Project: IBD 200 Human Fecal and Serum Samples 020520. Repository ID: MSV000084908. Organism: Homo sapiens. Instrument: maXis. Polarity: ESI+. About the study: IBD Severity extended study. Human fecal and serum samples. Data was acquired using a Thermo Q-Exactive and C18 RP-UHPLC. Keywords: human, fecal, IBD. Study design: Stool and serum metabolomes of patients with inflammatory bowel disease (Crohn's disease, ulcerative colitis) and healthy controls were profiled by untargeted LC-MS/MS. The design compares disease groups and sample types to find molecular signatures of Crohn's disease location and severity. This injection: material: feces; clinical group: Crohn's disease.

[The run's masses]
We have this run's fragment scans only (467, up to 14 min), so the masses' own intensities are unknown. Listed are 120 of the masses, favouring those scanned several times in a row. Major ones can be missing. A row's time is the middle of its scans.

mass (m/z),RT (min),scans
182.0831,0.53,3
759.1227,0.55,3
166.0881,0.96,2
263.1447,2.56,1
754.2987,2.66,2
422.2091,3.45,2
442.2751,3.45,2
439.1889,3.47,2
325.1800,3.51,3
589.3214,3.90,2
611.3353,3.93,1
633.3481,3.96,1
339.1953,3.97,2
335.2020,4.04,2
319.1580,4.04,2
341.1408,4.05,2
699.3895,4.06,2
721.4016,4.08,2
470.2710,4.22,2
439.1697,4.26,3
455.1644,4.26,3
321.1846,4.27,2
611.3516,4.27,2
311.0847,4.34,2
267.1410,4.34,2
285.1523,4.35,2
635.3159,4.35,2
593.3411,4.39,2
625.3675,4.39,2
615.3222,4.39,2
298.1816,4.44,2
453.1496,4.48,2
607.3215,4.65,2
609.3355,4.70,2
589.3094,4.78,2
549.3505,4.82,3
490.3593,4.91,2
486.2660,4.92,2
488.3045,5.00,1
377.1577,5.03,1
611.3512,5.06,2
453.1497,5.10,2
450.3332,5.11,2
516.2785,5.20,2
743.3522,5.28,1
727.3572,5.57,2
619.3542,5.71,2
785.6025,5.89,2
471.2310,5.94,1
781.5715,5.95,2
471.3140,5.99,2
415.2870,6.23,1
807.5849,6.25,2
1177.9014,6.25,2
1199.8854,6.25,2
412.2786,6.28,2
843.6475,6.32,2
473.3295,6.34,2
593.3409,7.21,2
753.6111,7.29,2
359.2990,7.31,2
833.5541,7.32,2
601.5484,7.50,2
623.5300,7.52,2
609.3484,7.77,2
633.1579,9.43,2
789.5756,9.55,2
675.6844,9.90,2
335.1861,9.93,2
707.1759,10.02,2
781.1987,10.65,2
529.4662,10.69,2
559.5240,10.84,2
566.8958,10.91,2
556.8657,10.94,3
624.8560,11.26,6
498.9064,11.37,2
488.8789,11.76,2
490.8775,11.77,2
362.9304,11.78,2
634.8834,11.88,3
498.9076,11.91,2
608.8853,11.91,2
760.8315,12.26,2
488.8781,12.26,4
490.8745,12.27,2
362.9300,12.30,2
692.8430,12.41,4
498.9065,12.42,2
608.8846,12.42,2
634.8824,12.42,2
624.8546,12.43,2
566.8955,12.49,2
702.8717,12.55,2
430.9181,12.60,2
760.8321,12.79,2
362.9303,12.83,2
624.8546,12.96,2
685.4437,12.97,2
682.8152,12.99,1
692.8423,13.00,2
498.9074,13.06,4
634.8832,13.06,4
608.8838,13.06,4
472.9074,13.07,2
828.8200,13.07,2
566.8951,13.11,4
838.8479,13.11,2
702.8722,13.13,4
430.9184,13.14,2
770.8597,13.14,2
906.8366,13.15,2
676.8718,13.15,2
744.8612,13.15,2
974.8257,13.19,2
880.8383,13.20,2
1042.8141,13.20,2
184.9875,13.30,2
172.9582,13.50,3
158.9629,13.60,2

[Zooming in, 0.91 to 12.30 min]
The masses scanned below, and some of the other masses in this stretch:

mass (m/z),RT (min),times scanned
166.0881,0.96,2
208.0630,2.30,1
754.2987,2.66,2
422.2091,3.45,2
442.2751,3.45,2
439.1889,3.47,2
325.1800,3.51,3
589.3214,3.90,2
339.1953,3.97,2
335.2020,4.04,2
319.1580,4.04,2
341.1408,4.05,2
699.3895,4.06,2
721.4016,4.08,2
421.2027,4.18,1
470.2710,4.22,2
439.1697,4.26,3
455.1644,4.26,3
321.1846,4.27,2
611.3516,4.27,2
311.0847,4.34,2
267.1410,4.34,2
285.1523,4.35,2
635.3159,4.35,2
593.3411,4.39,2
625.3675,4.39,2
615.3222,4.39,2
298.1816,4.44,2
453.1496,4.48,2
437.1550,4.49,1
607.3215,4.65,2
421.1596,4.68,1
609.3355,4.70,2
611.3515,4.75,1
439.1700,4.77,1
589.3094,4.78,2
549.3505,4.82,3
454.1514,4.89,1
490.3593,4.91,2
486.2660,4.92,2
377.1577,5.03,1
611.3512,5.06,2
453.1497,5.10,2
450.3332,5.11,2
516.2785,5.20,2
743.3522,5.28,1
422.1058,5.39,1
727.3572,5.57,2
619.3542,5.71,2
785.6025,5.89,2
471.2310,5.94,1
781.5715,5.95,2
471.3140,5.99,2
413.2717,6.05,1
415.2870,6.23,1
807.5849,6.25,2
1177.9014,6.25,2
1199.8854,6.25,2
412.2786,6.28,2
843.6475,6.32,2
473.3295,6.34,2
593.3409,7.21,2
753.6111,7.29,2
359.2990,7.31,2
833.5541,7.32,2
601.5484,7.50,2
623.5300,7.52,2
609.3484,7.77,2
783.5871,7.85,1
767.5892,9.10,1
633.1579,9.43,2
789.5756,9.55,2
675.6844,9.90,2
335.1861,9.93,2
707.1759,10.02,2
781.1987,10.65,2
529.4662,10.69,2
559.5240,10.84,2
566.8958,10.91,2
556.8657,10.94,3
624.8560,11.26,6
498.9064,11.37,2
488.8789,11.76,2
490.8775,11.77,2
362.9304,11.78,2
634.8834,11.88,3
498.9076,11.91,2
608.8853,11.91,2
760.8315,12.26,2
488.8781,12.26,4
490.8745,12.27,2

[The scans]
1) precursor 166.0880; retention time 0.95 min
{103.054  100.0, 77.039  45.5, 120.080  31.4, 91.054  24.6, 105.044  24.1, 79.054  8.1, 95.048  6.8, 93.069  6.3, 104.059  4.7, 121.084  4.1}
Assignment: [M+H]+ of C9H11NO2; best candidate, uncertain: Phenylalanine, NC(Cc1ccccc1)C(=O)O. Confidence 0.67.
Ranked candidates for C9H11NO2 [M+H]+:
- Phenylalanine, NC(Cc1ccccc1)C(=O)O (0.67)
- something else (0.33)
Assigned peaks:
- 77.039 C6H5+
- 79.054 C6H7+
- 91.054 C7H7+
- 93.069 C7H9+
- 95.048 C6H7O+
- 103.054 C8H7+
- 120.080 C8H10N+

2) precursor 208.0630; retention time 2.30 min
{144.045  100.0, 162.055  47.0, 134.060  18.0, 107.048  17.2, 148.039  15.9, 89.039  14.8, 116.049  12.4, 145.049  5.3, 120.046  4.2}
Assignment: Tentative composition C7H14NO4S+. This scan alone may not settle the call.

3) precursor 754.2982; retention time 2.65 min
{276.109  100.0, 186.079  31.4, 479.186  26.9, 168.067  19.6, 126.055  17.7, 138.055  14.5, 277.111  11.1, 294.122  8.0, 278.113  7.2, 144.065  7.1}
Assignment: [M+H-H2O]+ of C30H49N3O20; a weak lead is CC(=O)NC1C(OC2C(CO)OC(O)C(NC(C)=O)C2OC(C)C(=O)O)OC(CO)C(OC2OC(CO)C(O)C(OC(C)C(=O)O)C2NC(C)=O)C1O or something close to it. Confidence 0.52.
Ranked candidates for C30H49N3O20 [M+H-H2O]+:
- CC(=O)NC1C(OC2C(CO)OC(O)C(NC(C)=O)C2OC(C)C(=O)O)OC(CO)C(OC2OC(CO)C(O)C(OC(C)C(=O)O)C2NC(C)=O)C1O (0.23)
- something else (0.77)
Assigned peaks:
- 126.055 C6H8NO2+
- 138.055 C7H8NO2+
- 144.065 C6H10NO3+
- 276.109 C11H18NO7+

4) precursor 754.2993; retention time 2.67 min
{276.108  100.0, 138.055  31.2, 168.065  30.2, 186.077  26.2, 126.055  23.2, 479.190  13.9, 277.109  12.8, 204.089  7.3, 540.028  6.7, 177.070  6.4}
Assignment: [M+H-H2O]+ of C30H49N3O20; a weak lead is CC(=O)NC1C(OC2C(CO)OC(O)C(NC(C)=O)C2OC(C)C(=O)O)OC(CO)C(OC2OC(CO)C(O)C(OC(C)C(=O)O)C2NC(C)=O)C1O or something close to it. Confidence 0.52. Likely class: Organooxygen compounds.
Ranked candidates for C30H49N3O20 [M+H-H2O]+:
- CC(=O)NC1C(OC2C(CO)OC(O)C(NC(C)=O)C2OC(C)C(=O)O)OC(CO)C(OC2OC(CO)C(O)C(OC(C)C(=O)O)C2NC(C)=O)C1O (0.23)
- something else (0.77)
Assigned peaks:
- 126.055 C6H8NO2+
- 138.055 C7H8NO2+
- 168.065 C8H10NO3+
- 177.070 C14H9+
- 186.077 C8H12NO4+
- 276.108 C11H18NO7+

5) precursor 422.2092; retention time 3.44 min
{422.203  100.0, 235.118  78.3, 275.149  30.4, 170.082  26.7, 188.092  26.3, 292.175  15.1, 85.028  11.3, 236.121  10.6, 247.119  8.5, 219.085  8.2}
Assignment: [M+H]+ of C19H27N5O6; best candidate, uncertain: COc1cc2nc(N(C)CCCNC(=O)C(O)CCC(=O)O)nc(N)c2cc1OC. Confidence 0.52. Likely class: Fatty Acyls.
Ranked candidates for C19H27N5O6 [M+H]+:
- COc1cc2nc(N(C)CCCNC(=O)C(O)CCC(=O)O)nc(N)c2cc1OC (0.52)
- something else (0.48)
Assigned peaks:
- 85.028 C4H5O2+
- 170.082 C8H12NO3+
- 422.203 precursor

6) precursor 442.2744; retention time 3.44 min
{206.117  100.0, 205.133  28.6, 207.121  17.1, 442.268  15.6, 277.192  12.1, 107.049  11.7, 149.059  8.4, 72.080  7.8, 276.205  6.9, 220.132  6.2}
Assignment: Ion C25H36N3O4+, likely [M+H]+ of C25H35N3O4; structure open. Confidence 0.86. Likely class: Phenols.
Ranked candidates for C25H35N3O4 [M+H]+:
- NCCCCN(CCCNC(=O)CCc1ccc(O)cc1)C(=O)CCc1ccc(O)cc1 (in silico) (0.11)
- O=C(CCc1ccc(O)cc1)NCCCCNCCCNC(=O)CCc1ccc(O)cc1 (in silico) (0.05)
- something else (0.84)
Assigned peaks:
- 72.080 C4H10N+
- 107.049 C7H7O+
- 149.059 C9H9O2+
- 205.133 C12H17N2O+
- 206.117 C12H16NO2+
- 220.132 C13H18NO2+
- 276.205 C16H26N3O+
- 442.268 precursor

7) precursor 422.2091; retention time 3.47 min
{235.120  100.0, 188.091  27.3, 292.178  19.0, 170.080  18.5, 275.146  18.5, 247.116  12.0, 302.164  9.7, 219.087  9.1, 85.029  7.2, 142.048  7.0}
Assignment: [M+H]+ of C19H27N5O6; best candidate, uncertain: COc1cc2nc(N(C)CCCNC(=O)C(O)CCC(=O)O)nc(N)c2cc1OC. Confidence 0.52. Likely class: Fatty Acyls.
Ranked candidates for C19H27N5O6 [M+H]+:
- COc1cc2nc(N(C)CCCNC(=O)C(O)CCC(=O)O)nc(N)c2cc1OC (0.52)
- something else (0.48)
Assigned peaks:
- 85.029 C4H5O2+
- 170.080 C8H12NO3+
- 275.146 C13H23O6+
- 302.164 C15H20N5O2+

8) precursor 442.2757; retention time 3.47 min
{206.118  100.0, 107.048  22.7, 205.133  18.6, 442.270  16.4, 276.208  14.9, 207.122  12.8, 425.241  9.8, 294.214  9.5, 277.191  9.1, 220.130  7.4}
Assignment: Ion C25H36N3O4+, likely [M+H]+ of C25H35N3O4; structure open. Confidence 0.87.
Ranked candidates for C25H35N3O4 [M+H]+:
- NCCCCN(CCCNC(=O)CCc1ccc(O)cc1)C(=O)CCc1ccc(O)cc1 (in silico) (0.11)
- O=C(CCc1ccc(O)cc1)NCCCCNCCCNC(=O)CCc1ccc(O)cc1 (in silico) (0.05)
- something else (0.84)
Assigned peaks:
- 107.048 C7H7O+
- 205.133 C12H17N2O+
- 206.118 C12H16NO2+
- 276.208 C16H26N3O+
- 277.191 C16H25N2O2+
- 425.241 C25H33N2O4+
- 442.270 precursor

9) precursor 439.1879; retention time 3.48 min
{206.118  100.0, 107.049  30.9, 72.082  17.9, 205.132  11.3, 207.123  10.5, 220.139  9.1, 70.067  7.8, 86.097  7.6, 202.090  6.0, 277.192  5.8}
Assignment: Tentative composition C22H28N2NaO6+. This ion alone may not settle the call. Confidence 0.73.
Assigned peaks:
- 72.082 C4H10N+
- 86.097 C5H12N+
- 107.049 C7H7O+
- 206.118 C12H16NO2+

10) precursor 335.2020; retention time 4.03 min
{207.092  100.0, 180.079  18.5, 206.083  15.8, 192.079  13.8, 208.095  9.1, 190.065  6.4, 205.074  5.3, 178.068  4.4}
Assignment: Likely CN1CCN(Cc2ccc(-c3ccccc3-c3nn[nH]n3)cc2)CC1 (C19H22N6, [M+H]+). Confidence 0.75. Likely class: Benzene and substituted derivatives.
Ranked candidates for C19H22N6 [M+H]+:
- CN1CCN(Cc2ccc(-c3ccccc3-c3nn[nH]n3)cc2)CC1 (0.75)
- CCCCC(N)=NCc1ccc(-c2ccccc2-c2nn[nH]n2)cc1 (0.03)
- something else (0.22)
Assigned peaks:
- 180.079 C13H10N+
- 190.065 C14H8N+
- 192.079 C14H10N+
- 205.074 C14H9N2+
- 207.092 C14H11N2+

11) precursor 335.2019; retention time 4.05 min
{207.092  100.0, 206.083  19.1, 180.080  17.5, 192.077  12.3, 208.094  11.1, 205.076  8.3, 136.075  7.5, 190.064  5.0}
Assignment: Likely CN1CCN(Cc2ccc(-c3ccccc3-c3nn[nH]n3)cc2)CC1 (C19H22N6, [M+H]+). Confidence 0.74. Likely class: Benzene and substituted derivatives.
Ranked candidates for C19H22N6 [M+H]+:
- CN1CCN(Cc2ccc(-c3ccccc3-c3nn[nH]n3)cc2)CC1 (0.74)
- CCCCC(N)=NCc1ccc(-c2ccccc2-c2nn[nH]n2)cc1 (0.03)
- something else (0.23)
Assigned peaks:
- 180.080 C13H10N+
- 190.064 C14H8N+
- 205.076 C14H9N2+
- 207.092 C14H11N2+

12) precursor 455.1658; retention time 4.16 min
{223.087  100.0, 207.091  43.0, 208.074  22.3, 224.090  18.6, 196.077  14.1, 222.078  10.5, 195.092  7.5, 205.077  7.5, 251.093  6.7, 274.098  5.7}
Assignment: Tentative composition C22H24ClN6O3+. Confidence 0.64.
Assigned peaks:
- 196.077 C13H10NO+

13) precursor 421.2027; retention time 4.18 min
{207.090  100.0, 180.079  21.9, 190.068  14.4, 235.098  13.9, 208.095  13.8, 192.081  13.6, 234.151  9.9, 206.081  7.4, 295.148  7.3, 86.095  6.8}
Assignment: Ion C22H25N6O3+, likely [M+H]+ of C22H24N6O3; structure open. Confidence 0.70.
Assigned peaks:
- 86.095 C5H12N+
- 180.079 C13H10N+
- 192.081 C14H10N+
- 206.081 C11H12NO3+
- 207.090 C14H11N2+
- 234.151 C14H20NO2+
- 235.098 C14H11N4+
- 295.148 C12H19N6O3+

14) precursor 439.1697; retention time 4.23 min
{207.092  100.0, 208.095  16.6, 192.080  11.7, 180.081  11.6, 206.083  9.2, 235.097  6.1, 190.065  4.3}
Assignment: [M+H]+ of C22H23ClN6O2; a weak lead is CC(O)CCc1nc(Cl)c(CO)n1Cc1ccc(-c2ccccc2-c2nn[nH]n2)cc1 or something close to it. Confidence 0.52.
Ranked candidates for C22H23ClN6O2 [M+H]+:
- CC(O)CCc1nc(Cl)c(CO)n1Cc1ccc(-c2ccccc2-c2nn[nH]n2)cc1 (0.29)
- CCCC(O)c1nc(Cl)c(CO)n1Cc1ccc(-c2ccccc2-c2nn[nH]n2)cc1 (0.06)
- something else (0.65)
Assigned peaks:
- 180.081 C13H10N+

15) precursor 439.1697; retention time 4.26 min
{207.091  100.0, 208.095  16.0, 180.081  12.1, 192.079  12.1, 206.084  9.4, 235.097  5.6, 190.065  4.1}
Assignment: [M+H]+ of C22H23ClN6O2; a weak lead is CC(O)CCc1nc(Cl)c(CO)n1Cc1ccc(-c2ccccc2-c2nn[nH]n2)cc1 or something close to it. Confidence 0.52.
Ranked candidates for C22H23ClN6O2 [M+H]+:
- CC(O)CCc1nc(Cl)c(CO)n1Cc1ccc(-c2ccccc2-c2nn[nH]n2)cc1 (0.29)
- CCCC(O)c1nc(Cl)c(CO)n1Cc1ccc(-c2ccccc2-c2nn[nH]n2)cc1 (0.06)
- something else (0.65)
Assigned peaks:
- 180.081 C13H10N+

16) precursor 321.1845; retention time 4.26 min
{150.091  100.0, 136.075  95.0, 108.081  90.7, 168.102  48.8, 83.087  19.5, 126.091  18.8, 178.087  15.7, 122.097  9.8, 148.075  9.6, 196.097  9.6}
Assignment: Ion C17H25N2O4+, likely [M+H]+ of C17H24N2O4; structure open. This scan alone may not settle the call. Confidence 0.71.
Assigned peaks:
- 83.087 C6H11+
- 108.081 C7H10N+
- 122.097 C8H12N+
- 126.091 C7H12NO+
- 136.075 C8H10NO+
- 148.075 C9H10NO+
- 150.091 C9H12NO+
- 168.102 C9H14NO2+
- 178.087 C10H12NO2+
- 196.097 C10H14NO3+

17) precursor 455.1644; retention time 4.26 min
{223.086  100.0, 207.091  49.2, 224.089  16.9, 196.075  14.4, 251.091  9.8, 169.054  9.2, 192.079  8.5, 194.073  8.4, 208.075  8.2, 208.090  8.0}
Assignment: Tentative composition C22H24ClN6O3+. Confidence 0.64.
Assigned peaks:
- 169.054 C8H10ClN2+
- 208.090 C12H15ClN+

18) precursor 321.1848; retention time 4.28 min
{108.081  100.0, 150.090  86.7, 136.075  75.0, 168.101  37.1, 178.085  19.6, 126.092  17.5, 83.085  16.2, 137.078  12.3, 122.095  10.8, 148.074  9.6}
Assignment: Tentative composition C17H25N2O4+. This scan alone may not settle the call. Confidence 0.75.
Assigned peaks:
- 83.085 C6H11+
- 108.081 C7H10N+
- 122.095 C8H12N+
- 126.092 C7H12NO+
- 136.075 C8H10NO+
- 150.090 C9H12NO+
- 168.101 C9H14NO2+
- 178.085 C10H12NO2+

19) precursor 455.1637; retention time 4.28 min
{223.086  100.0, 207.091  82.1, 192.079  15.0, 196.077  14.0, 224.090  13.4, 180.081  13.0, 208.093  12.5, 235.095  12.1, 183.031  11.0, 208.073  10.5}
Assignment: Tentative composition C22H24ClN6O3+. Confidence 0.69.
Assigned peaks:
- 180.081 C13H10N+
- 196.077 C13H10NO+

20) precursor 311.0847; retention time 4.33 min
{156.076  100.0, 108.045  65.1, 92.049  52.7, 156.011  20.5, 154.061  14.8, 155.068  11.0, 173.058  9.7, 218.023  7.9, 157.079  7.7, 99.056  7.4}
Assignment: [M+H]+ of C12H14N4O4S; best candidate, uncertain: Sulfadimethoxine, COc1cc(NS(=O)(=O)c2ccc(N)cc2)nc(OC)n1. This scan alone may not settle the call. Confidence 0.61.
Ranked candidates for C12H14N4O4S [M+H]+:
- Sulfadimethoxine, COc1cc(NS(=O)(=O)c2ccc(N)cc2)nc(OC)n1 (0.61)
- Sulfadoxine, COc1ncnc(NS(=O)(=O)c2ccc(N)cc2)c1OC (0.06)
- sulphamoprine, COc1cc(OC)nc(NS(=O)(=O)c2ccc(N)cc2)n1 (0.05)
- something else (0.28)
Assigned peaks:
- 92.049 C6H6N+
- 99.056 C4H7N2O+
- 108.045 C6H6NO+
- 154.061 C6H8N3O2+
- 156.011 C6H6NO2S+
- 156.076 C6H10N3O2+
- 218.023 C6H8N3O4S+

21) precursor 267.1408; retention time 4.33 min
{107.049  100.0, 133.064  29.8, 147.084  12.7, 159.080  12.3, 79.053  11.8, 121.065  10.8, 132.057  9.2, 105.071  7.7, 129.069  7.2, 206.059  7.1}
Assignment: Tentative composition C18H19O2+. Confidence 0.80.
Ranked candidates for C18H22O4 [M+H-2H2O]+:
- Enterodiol, OCC(Cc1cccc(O)c1)C(CO)Cc1cccc(O)c1 (0.20)
- something else (0.80)
Assigned peaks:
- 79.053 C6H7+
- 105.071 C8H9+
- 107.049 C7H7O+
- 121.065 C8H9O+
- 129.069 C10H9+
- 133.064 C9H9O+
- 159.080 C11H11O+

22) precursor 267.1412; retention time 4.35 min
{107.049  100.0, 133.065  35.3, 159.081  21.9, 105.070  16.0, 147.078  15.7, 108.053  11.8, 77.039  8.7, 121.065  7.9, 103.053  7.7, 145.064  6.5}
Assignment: Tentative composition C18H19O2+. Confidence 0.80.
Ranked candidates for C18H22O4 [M+H-2H2O]+:
- Enterodiol, OCC(Cc1cccc(O)c1)C(CO)Cc1cccc(O)c1 (0.20)
- something else (0.80)
Assigned peaks:
- 77.039 C6H5+
- 103.053 C8H7+
- 105.070 C8H9+
- 107.049 C7H7O+
- 121.065 C8H9O+
- 133.065 C9H9O+
- 145.064 C10H9O+
- 147.078 C10H11O+
- 159.081 C11H11O+

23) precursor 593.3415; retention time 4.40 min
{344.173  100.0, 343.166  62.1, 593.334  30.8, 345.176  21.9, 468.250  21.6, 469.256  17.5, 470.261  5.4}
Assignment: Ion C33H45N4O6+, likely [M+H]+ of C33H44N4O6; structure open. Confidence 0.88. Likely class: Tetrapyrroles and derivatives.
Ranked candidates for C33H44N4O6 [M+H]+:
- CCC1=C(C)C(=O)NC1CC1=NC(=Cc2[nH]c(CC3NC(=O)C(CC)C3C)c(C)c2CCC(=O)O)C(CCC(=O)O)=C1C (in silico) (0.12)
- CCC=C(C)C(Cc1[nH]c(C=C2N=C(CC3NC(=O)C(C)=C3CC)C(C)=C2CCC(=O)O)c(CCC(=O)O)c1C)NC=O (0.04)
- something else (0.84)
Assigned peaks:
- 469.256 C28H37O6+
- 593.334 precursor

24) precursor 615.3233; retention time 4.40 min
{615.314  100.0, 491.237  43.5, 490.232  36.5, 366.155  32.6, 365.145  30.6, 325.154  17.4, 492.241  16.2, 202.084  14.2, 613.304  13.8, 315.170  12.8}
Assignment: Comes out with scan 23, and together they fit one molecule, C33H44N4O6, as [M+H]+ there and [M+Na]+ here. [M+Na]+ of C33H44N4O6; best candidate, uncertain: Urobilinogen, CCC1=C(C)C(Cc2[nH]c(Cc3[nH]c(CC4NC(=O)C(C)=C4CC)c(C)c3CCC(=O)O)c(CCC(=O)O)c2C)NC1=O. Confidence 0.60. Likely class: Tetrapyrroles and derivatives.
Ranked candidates for C33H44N4O6 [M+Na]+:
- Urobilinogen, CCC1=C(C)C(Cc2[nH]c(Cc3[nH]c(CC4NC(=O)C(C)=C4CC)c(C)c3CCC(=O)O)c(CCC(=O)O)c2C)NC1=O (0.60)
- CCC1=C(C)C(Cc2[nH]c(Cc3[nH]c(CC4NC(=O)C(CC)=C4C)c(C)c3CCC(=O)O)c(CCC(=O)O)c2C)NC1=O (0.05)
- something else (0.35)
Assigned peaks:
- 366.155 C22H21N3NaO+
- 615.314 precursor

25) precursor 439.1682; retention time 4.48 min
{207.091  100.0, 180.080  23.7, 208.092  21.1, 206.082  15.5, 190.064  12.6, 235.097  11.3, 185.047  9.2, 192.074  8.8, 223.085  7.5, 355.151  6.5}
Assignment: [M+H]+ of C22H23ClN6O2; a weak lead is CCCCc1nc(Cl)c(C(O)O)n1Cc1ccc(-c2ccccc2-c2nn[nH]n2)cc1 or something close to it. Confidence 0.51.
Ranked candidates for C22H23ClN6O2 [M+H]+:
- CCCCc1nc(Cl)c(C(O)O)n1Cc1ccc(-c2ccccc2-c2nn[nH]n2)cc1 (0.23)
- CCCC(O)c1nc(Cl)c(CO)n1Cc1ccc(-c2ccccc2-c2nn[nH]n2)cc1 (0.04)
- CC(O)CCc1nc(Cl)c(CO)n1Cc1ccc(-c2ccccc2-c2nn[nH]n2)cc1 (0.04)
- something else (0.69)
Assigned peaks:
- 355.151 C22H19N4O+

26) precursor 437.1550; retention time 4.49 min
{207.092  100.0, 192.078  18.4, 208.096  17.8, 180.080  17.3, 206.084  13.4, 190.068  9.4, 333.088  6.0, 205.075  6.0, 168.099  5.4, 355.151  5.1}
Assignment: [M+H]+ of C22H21ClN6O2; best candidate, uncertain: Losartan carboxylic acid, CCCCc1nc(Cl)c(C(=O)O)n1Cc1ccc(-c2ccccc2-c2nn[nH]n2)cc1. Confidence 0.58.
Assigned peaks:
- 355.151 C22H19N4O+

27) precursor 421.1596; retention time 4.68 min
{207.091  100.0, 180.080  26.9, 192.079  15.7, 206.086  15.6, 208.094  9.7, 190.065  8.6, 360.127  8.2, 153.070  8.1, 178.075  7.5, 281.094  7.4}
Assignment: Likely Losartan Carboxaldehyde, CCCCc1nc(Cl)c(C=O)n1Cc1ccc(-c2ccccc2-c2nn[nH]n2)cc1 (C22H21ClN6O, [M+H]+). Confidence 0.73. Likely class: Azoles.
Ranked candidates for C22H21ClN6O [M+H]+:
- Losartan Carboxaldehyde, CCCCc1nc(Cl)c(C=O)n1Cc1ccc(-c2ccccc2-c2nn[nH]n2)cc1 (0.73)
- something else (0.27)
Assigned peaks:
- 153.070 C12H9+
- 178.075 C6H13ClN3O+
- 180.080 C13H10N+
- 190.065 C14H8N+
- 192.079 C14H10N+

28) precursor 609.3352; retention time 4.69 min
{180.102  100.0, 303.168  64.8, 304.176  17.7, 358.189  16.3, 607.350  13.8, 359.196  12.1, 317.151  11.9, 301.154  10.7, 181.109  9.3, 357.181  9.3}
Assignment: Ion C33H45N4O7+, likely [M+H]+ of C33H44N4O7; structure open. Confidence 0.84. Likely class: Tetrapyrroles and derivatives.
Assigned peaks:
- 180.102 C10H14NO2+
- 301.154 C17H21N2O3+
- 304.176 C14H26NO6+

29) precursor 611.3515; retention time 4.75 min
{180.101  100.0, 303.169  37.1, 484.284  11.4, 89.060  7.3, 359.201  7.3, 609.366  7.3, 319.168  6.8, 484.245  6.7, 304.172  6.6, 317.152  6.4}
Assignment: Ion C33H47N4O7+, likely [M+H]+ of C33H46N4O7; structure open. Confidence 0.80. Likely class: Tetrapyrroles and derivatives.
Assigned peaks:
- 180.101 C10H14NO2+
- 359.201 C25H27O2+

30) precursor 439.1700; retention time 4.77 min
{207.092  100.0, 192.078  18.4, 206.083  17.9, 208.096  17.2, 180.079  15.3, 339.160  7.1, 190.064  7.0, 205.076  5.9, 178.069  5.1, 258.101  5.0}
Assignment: [M+H]+ of C22H23ClN6O2; a weak lead is CC(O)CCc1nc(Cl)c(CO)n1Cc1ccc(-c2ccccc2-c2nn[nH]n2)cc1 or something close to it. Confidence 0.52.
Ranked candidates for C22H23ClN6O2 [M+H]+:
- CC(O)CCc1nc(Cl)c(CO)n1Cc1ccc(-c2ccccc2-c2nn[nH]n2)cc1 (0.23)
- CCCC(O)c1nc(Cl)c(CO)n1Cc1ccc(-c2ccccc2-c2nn[nH]n2)cc1 (0.06)
- something else (0.71)

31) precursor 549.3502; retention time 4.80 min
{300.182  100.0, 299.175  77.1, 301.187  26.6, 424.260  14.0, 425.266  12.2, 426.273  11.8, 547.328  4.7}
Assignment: Tentative composition C32H45N4O4+. This scan alone may not settle the call. Confidence 0.69.
Assigned peaks:
- 299.175 C18H23N2O2+
- 425.266 C27H37O4+
- 426.273 C25H36N3O3+

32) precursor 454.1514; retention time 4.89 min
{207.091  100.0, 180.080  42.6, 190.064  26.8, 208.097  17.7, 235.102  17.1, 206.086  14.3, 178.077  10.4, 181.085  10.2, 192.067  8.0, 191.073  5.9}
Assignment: Tentative composition C27H26ClNNaO2+. This ion alone may not settle the call. Confidence 0.78.

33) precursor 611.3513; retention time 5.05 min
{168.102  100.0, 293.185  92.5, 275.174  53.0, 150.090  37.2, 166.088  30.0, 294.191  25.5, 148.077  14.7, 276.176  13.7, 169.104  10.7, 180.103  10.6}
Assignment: Ion C33H47N4O7+, likely [M+H]+ of C33H46N4O7; structure open. Confidence 0.82. Likely class: Tetrapyrroles and derivatives.
Assigned peaks:
- 148.077 C9H10NO+
- 166.088 C9H12NO2+
- 168.102 C9H14NO2+
- 180.103 C10H14NO2+
- 293.185 C16H25N2O3+

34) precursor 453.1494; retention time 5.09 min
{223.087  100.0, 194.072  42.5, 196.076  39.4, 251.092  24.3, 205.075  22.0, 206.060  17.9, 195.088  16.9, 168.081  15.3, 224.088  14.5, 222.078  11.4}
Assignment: Ion C22H22ClN6O3+, likely [M+H]+ of C22H21ClN6O3; structure open. Confidence 0.94. Likely class: Benzene and substituted derivatives.
Ranked candidates for C22H21ClN6O3 [M+H]+:
- CCCCc1nc(Cl)c(C(=O)O)n1Cc1ccc(-c2ccccc2-c2nn[nH]n2)c(O)c1 (in silico) (0.09)
- CCCCc1nc(Cl)c(C(=O)O)n1Cc1ccc(-c2ccc(O)cc2-c2nn[nH]n2)cc1 (0.08)
- CCCCc1nc(Cl)c(C(=O)O)n1Cc1ccc(-c2cc(O)ccc2-c2nn[nH]n2)cc1 (in silico) (0.04)
- something else (0.79)
Assigned peaks:
- 168.081 C12H10N+

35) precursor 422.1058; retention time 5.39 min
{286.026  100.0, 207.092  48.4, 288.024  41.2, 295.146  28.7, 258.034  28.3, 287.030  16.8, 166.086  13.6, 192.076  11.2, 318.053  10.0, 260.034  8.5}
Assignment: Likely O-Des[2-aminoethyl]-O-carboxymethyl dehydroamlodipine, CCOC(=O)c1c(COCC(=O)O)nc(C)c(C(=O)OC)c1-c1ccccc1Cl (C20H20ClNO7, [M+H]+). Confidence 0.83.
Ranked candidates for C20H20ClNO7 [M+H]+:
- O-Des[2-aminoethyl]-O-carboxymethyl dehydroamlodipine, CCOC(=O)c1c(COCC(=O)O)nc(C)c(C(=O)OC)c1-c1ccccc1Cl (0.83)
- something else (0.17)
Assigned peaks:
- 166.086 C9H12NO2+
- 192.076 C8H15ClNO2+
- 207.092 C13H16Cl+
- 258.034 C14H9ClNO2+
- 260.034 C10H11ClNO5+
- 286.026 C15H9ClNO3+
- 288.024 C11H11ClNO6+
- 318.053 C16H13ClNO4+

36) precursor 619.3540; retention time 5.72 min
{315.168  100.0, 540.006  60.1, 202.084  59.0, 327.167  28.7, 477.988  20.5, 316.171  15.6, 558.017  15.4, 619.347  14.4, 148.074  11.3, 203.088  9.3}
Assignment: Likely Stercobilinogen, CCC1C(=O)NC(Cc2[nH]c(Cc3[nH]c(CC4NC(=O)C(C)C4CC)c(C)c3CCC(=O)O)c(CCC(=O)O)c2C)C1C (C33H48N4O6, [M+Na]+). Confidence 0.71.
Ranked candidates for C33H48N4O6 [M+Na]+:
- Stercobilinogen, CCC1C(=O)NC(Cc2[nH]c(Cc3[nH]c(CC4NC(=O)C(C)C4CC)c(C)c3CCC(=O)O)c(CCC(=O)O)c2C)C1C (0.71)
- something else (0.29)

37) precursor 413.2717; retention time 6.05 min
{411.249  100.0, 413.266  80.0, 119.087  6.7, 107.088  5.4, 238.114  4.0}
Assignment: Tentative composition C26H37O4+. Possibly formed in the source.

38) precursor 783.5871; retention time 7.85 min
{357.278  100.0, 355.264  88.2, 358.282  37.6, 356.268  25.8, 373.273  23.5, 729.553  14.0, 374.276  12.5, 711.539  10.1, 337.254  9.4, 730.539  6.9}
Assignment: Tentative composition C48H79O8+. Confidence 0.63.
Ranked candidates for C48H78O8 [M+H]+:
- CC(CCC(=O)O)C1CCC2C3C(O)CC4CC(OC(=O)CCC(C)C5CCC6C7C(O)CC8CC(O)CCC8(C)C7CC(O)C56C)CCC4(C)C3CCC12C (0.25)
- CC(CCC(=O)OC(=O)CCC(C)C1CCC2C3C(O)CC4CC(O)CCC4(C)C3CC(O)C12C)C1CCC2C3C(O)CC4CC(O)CCC4(C)C3CCC12C (0.16)
- CC(CCC(=O)OC1CCC2(C)C(C1)CC(O)C1C2CC(O)C2(C)C(C(C)CCC(=O)O)CCC12)C1CCC2C3C(O)CC4CC(O)CCC4(C)C3CCC12C (0.12)
- CC(CCC(=O)OC1CCC2(C)C(C1)CC(O)C1C2CC(O)C2(C)C(C(C)CCC(=O)O)CCC12)C1CCC2C3CCC4CC(O)CCC4(C)C3CC(O)C12C (0.05)
- something else (0.42)
Assigned peaks:
- 337.254 C24H33O+
- 355.264 C24H35O2+
- 357.278 C24H37O2+
- 373.273 C24H37O3+
- 711.539 C48H71O4+
- 729.553 C48H73O5+

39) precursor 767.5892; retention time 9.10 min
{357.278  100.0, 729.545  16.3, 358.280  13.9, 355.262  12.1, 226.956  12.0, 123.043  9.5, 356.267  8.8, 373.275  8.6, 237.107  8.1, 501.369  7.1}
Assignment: Ion C48H79O7+, likely [M+H]+ of C48H78O7; structure open. Confidence 0.75. Likely class: Steroids and steroid derivatives. This scan alone may not settle the call.
Ranked candidates for C48H78O7 [M+H]+:
- CC(CCC(=O)OC1CCC2(C)C(C1)CC(O)C1C2CCC2(C)C(C(C)CCC(=O)O)CCC12)C1CCC2C3C(O)CC4CC(O)CCC4(C)C3CCC12C (0.10)
- CC(CCC(=O)OC1CCC2(C)C(CCC3C2CC(O)C2(C)C(C(C)CCC(=O)O)CCC32)C1)C1CCC2C3CCC4CC(O)CCC4(C)C3CC(O)C12C (0.07)
- CC(CCC(=O)O)C1CCC2C3C(O)CC4CC(OC(=O)CCC(C)C5CCC6C7CCC8CC(O)CCC8(C)C7CC(O)C56C)CCC4(C)C3CCC12C (0.03)
- CC(CCC(=O)OC1CCC2(C)C(C1)CC(O)C1C2CCC2(C)C(C(C)CCC(=O)O)CCC12)C1CCC2C3CC(O)C4CC(O)CCC4(C)C3CCC12C (0.03)
- CC(CCC(=O)OC1CC2CC(O)CCC2(C)C2CCC3(C)C(C(C)CCC(=O)O)CCC3C12)C1CCC2C3C(O)CC4CC(O)CCC4(C)C3CCC12C (0.03)
- something else (0.74)
Assigned peaks:
- 123.043 C7H7O2+
- 355.262 C24H35O2+
- 357.278 C24H37O2+
- 373.275 C24H37O3+

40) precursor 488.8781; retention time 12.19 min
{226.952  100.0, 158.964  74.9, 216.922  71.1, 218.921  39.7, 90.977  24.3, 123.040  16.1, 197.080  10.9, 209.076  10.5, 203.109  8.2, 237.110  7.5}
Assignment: Likely inorganic or metal-containing ion. Confidence 0.80.

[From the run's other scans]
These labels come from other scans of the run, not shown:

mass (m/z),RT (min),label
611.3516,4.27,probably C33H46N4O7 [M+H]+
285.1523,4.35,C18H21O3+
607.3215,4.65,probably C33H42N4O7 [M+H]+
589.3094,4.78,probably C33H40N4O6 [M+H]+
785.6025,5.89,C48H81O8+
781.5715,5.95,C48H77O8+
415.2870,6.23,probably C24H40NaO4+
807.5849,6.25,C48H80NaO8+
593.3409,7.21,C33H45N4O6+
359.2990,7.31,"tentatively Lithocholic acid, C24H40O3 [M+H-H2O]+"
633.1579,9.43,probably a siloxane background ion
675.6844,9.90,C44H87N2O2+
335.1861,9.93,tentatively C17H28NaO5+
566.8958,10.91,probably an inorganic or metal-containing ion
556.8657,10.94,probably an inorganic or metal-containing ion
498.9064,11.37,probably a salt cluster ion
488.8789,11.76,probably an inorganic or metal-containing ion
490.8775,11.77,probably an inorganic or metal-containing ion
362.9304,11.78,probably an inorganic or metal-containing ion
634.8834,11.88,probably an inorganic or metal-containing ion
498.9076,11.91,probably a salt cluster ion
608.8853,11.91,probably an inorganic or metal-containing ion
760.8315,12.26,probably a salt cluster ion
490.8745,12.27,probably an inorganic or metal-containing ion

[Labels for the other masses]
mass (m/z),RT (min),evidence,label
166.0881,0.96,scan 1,"tentatively Phenylalanine, C9H11NO2 [M+H]+"
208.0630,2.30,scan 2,tentatively C7H14NO4S+
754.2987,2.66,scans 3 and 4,"tentatively CC(=O)NC1C(OC2C(CO)OC(O)C(NC(C)=O)C2OC(C)C(=O)O)OC(CO)C(OC2OC(CO)C(O)C(OC(C)C(=O)O)C2NC(C)=O)C1O or an isomer, C30H49N3O20 [M+H-H2O]+"
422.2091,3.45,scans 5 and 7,"tentatively COc1cc2nc(N(C)CCCNC(=O)C(O)CCC(=O)O)nc(N)c2cc1OC, C19H27N5O6 [M+H]+"
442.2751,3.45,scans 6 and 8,probably C25H35N3O4 [M+H]+
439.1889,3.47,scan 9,tentatively C22H28N2NaO6+
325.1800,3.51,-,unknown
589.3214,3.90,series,"probably a PEG-type polymer or detergent, in a series 44.026 Da apart in neutral mass"
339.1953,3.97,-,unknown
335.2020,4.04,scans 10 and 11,"likely CN1CCN(Cc2ccc(-c3ccccc3-c3nn[nH]n3)cc2)CC1, C19H22N6 [M+H]+"
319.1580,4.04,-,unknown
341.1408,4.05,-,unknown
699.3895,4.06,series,"probably a PEG-type polymer or detergent, in a series 44.026 Da apart in neutral mass"
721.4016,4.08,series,"probably a PEG-type polymer or detergent, in a series 44.026 Da apart in neutral mass"
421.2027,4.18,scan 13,probably C22H24N6O3 [M+H]+
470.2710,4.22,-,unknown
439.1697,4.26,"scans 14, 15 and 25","tentatively CC(O)CCc1nc(Cl)c(CO)n1Cc1ccc(-c2ccccc2-c2nn[nH]n2)cc1 or an isomer, C22H23ClN6O2 [M+H]+"
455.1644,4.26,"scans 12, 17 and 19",tentatively C22H24ClN6O3+
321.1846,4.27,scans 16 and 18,probably C17H24N2O4 [M+H]+
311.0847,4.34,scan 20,"tentatively Sulfadimethoxine, C12H14N4O4S [M+H]+, often an added standard"
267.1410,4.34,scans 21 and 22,tentatively C18H19O2+
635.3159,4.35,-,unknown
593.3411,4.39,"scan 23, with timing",probably [M+H]+ of the molecule that gives 615.3222 (tentatively Urobilinogen)
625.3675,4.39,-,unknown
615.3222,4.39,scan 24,"tentatively Urobilinogen, C33H44N4O6 [M+Na]+"
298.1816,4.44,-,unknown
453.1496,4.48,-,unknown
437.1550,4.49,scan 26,"tentatively Losartan carboxylic acid, C22H21ClN6O2 [M+H]+"
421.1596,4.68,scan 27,"likely Losartan Carboxaldehyde, C22H21ClN6O [M+H]+"
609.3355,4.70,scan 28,probably C33H44N4O7 [M+H]+
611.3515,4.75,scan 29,probably C33H46N4O7 [M+H]+
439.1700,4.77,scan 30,"tentatively CC(O)CCc1nc(Cl)c(CO)n1Cc1ccc(-c2ccccc2-c2nn[nH]n2)cc1 or an isomer, C22H23ClN6O2 [M+H]+"
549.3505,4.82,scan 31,tentatively C32H45N4O4+
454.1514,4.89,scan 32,tentatively C27H26ClNNaO2+
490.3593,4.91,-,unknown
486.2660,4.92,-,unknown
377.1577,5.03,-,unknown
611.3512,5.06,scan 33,probably C33H46N4O7 [M+H]+
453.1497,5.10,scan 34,probably C22H21ClN6O3 [M+H]+
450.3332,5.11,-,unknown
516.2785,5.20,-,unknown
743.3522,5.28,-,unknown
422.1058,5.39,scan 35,"likely O-Des[2-aminoethyl]-O-carboxymethyl dehydroamlodipine, C20H20ClNO7 [M+H]+"
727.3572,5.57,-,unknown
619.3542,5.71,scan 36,"likely Stercobilinogen, C33H48N4O6 [M+Na]+"
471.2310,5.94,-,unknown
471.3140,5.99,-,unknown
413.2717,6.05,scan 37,tentatively C26H37O4+
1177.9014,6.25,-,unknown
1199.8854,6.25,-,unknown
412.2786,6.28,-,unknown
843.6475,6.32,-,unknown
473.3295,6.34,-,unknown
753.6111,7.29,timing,probably [2M+H]+ of the molecule that gives 359.2990 (tentatively Lithocholic acid)
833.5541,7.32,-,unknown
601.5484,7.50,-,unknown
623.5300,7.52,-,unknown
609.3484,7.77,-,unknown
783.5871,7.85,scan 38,tentatively C48H79O8+
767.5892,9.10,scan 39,probably C48H78O7 [M+H]+
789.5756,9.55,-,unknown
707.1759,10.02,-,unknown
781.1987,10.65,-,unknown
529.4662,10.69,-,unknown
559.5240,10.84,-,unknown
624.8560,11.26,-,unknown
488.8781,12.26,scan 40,probably an inorganic or metal-containing ion

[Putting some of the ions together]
- At 4.39 min, 2 masses probably come from one molecule, tentatively Urobilinogen (C33H44N4O6): 615.3222 [M+Na]+ and 593.3411 [M+H]+.
- At 7.31 min, 2 masses probably come from one molecule, tentatively Lithocholic acid (C24H40O3): 359.2990 [M+H-H2O]+ and 753.6111 [2M+H]+.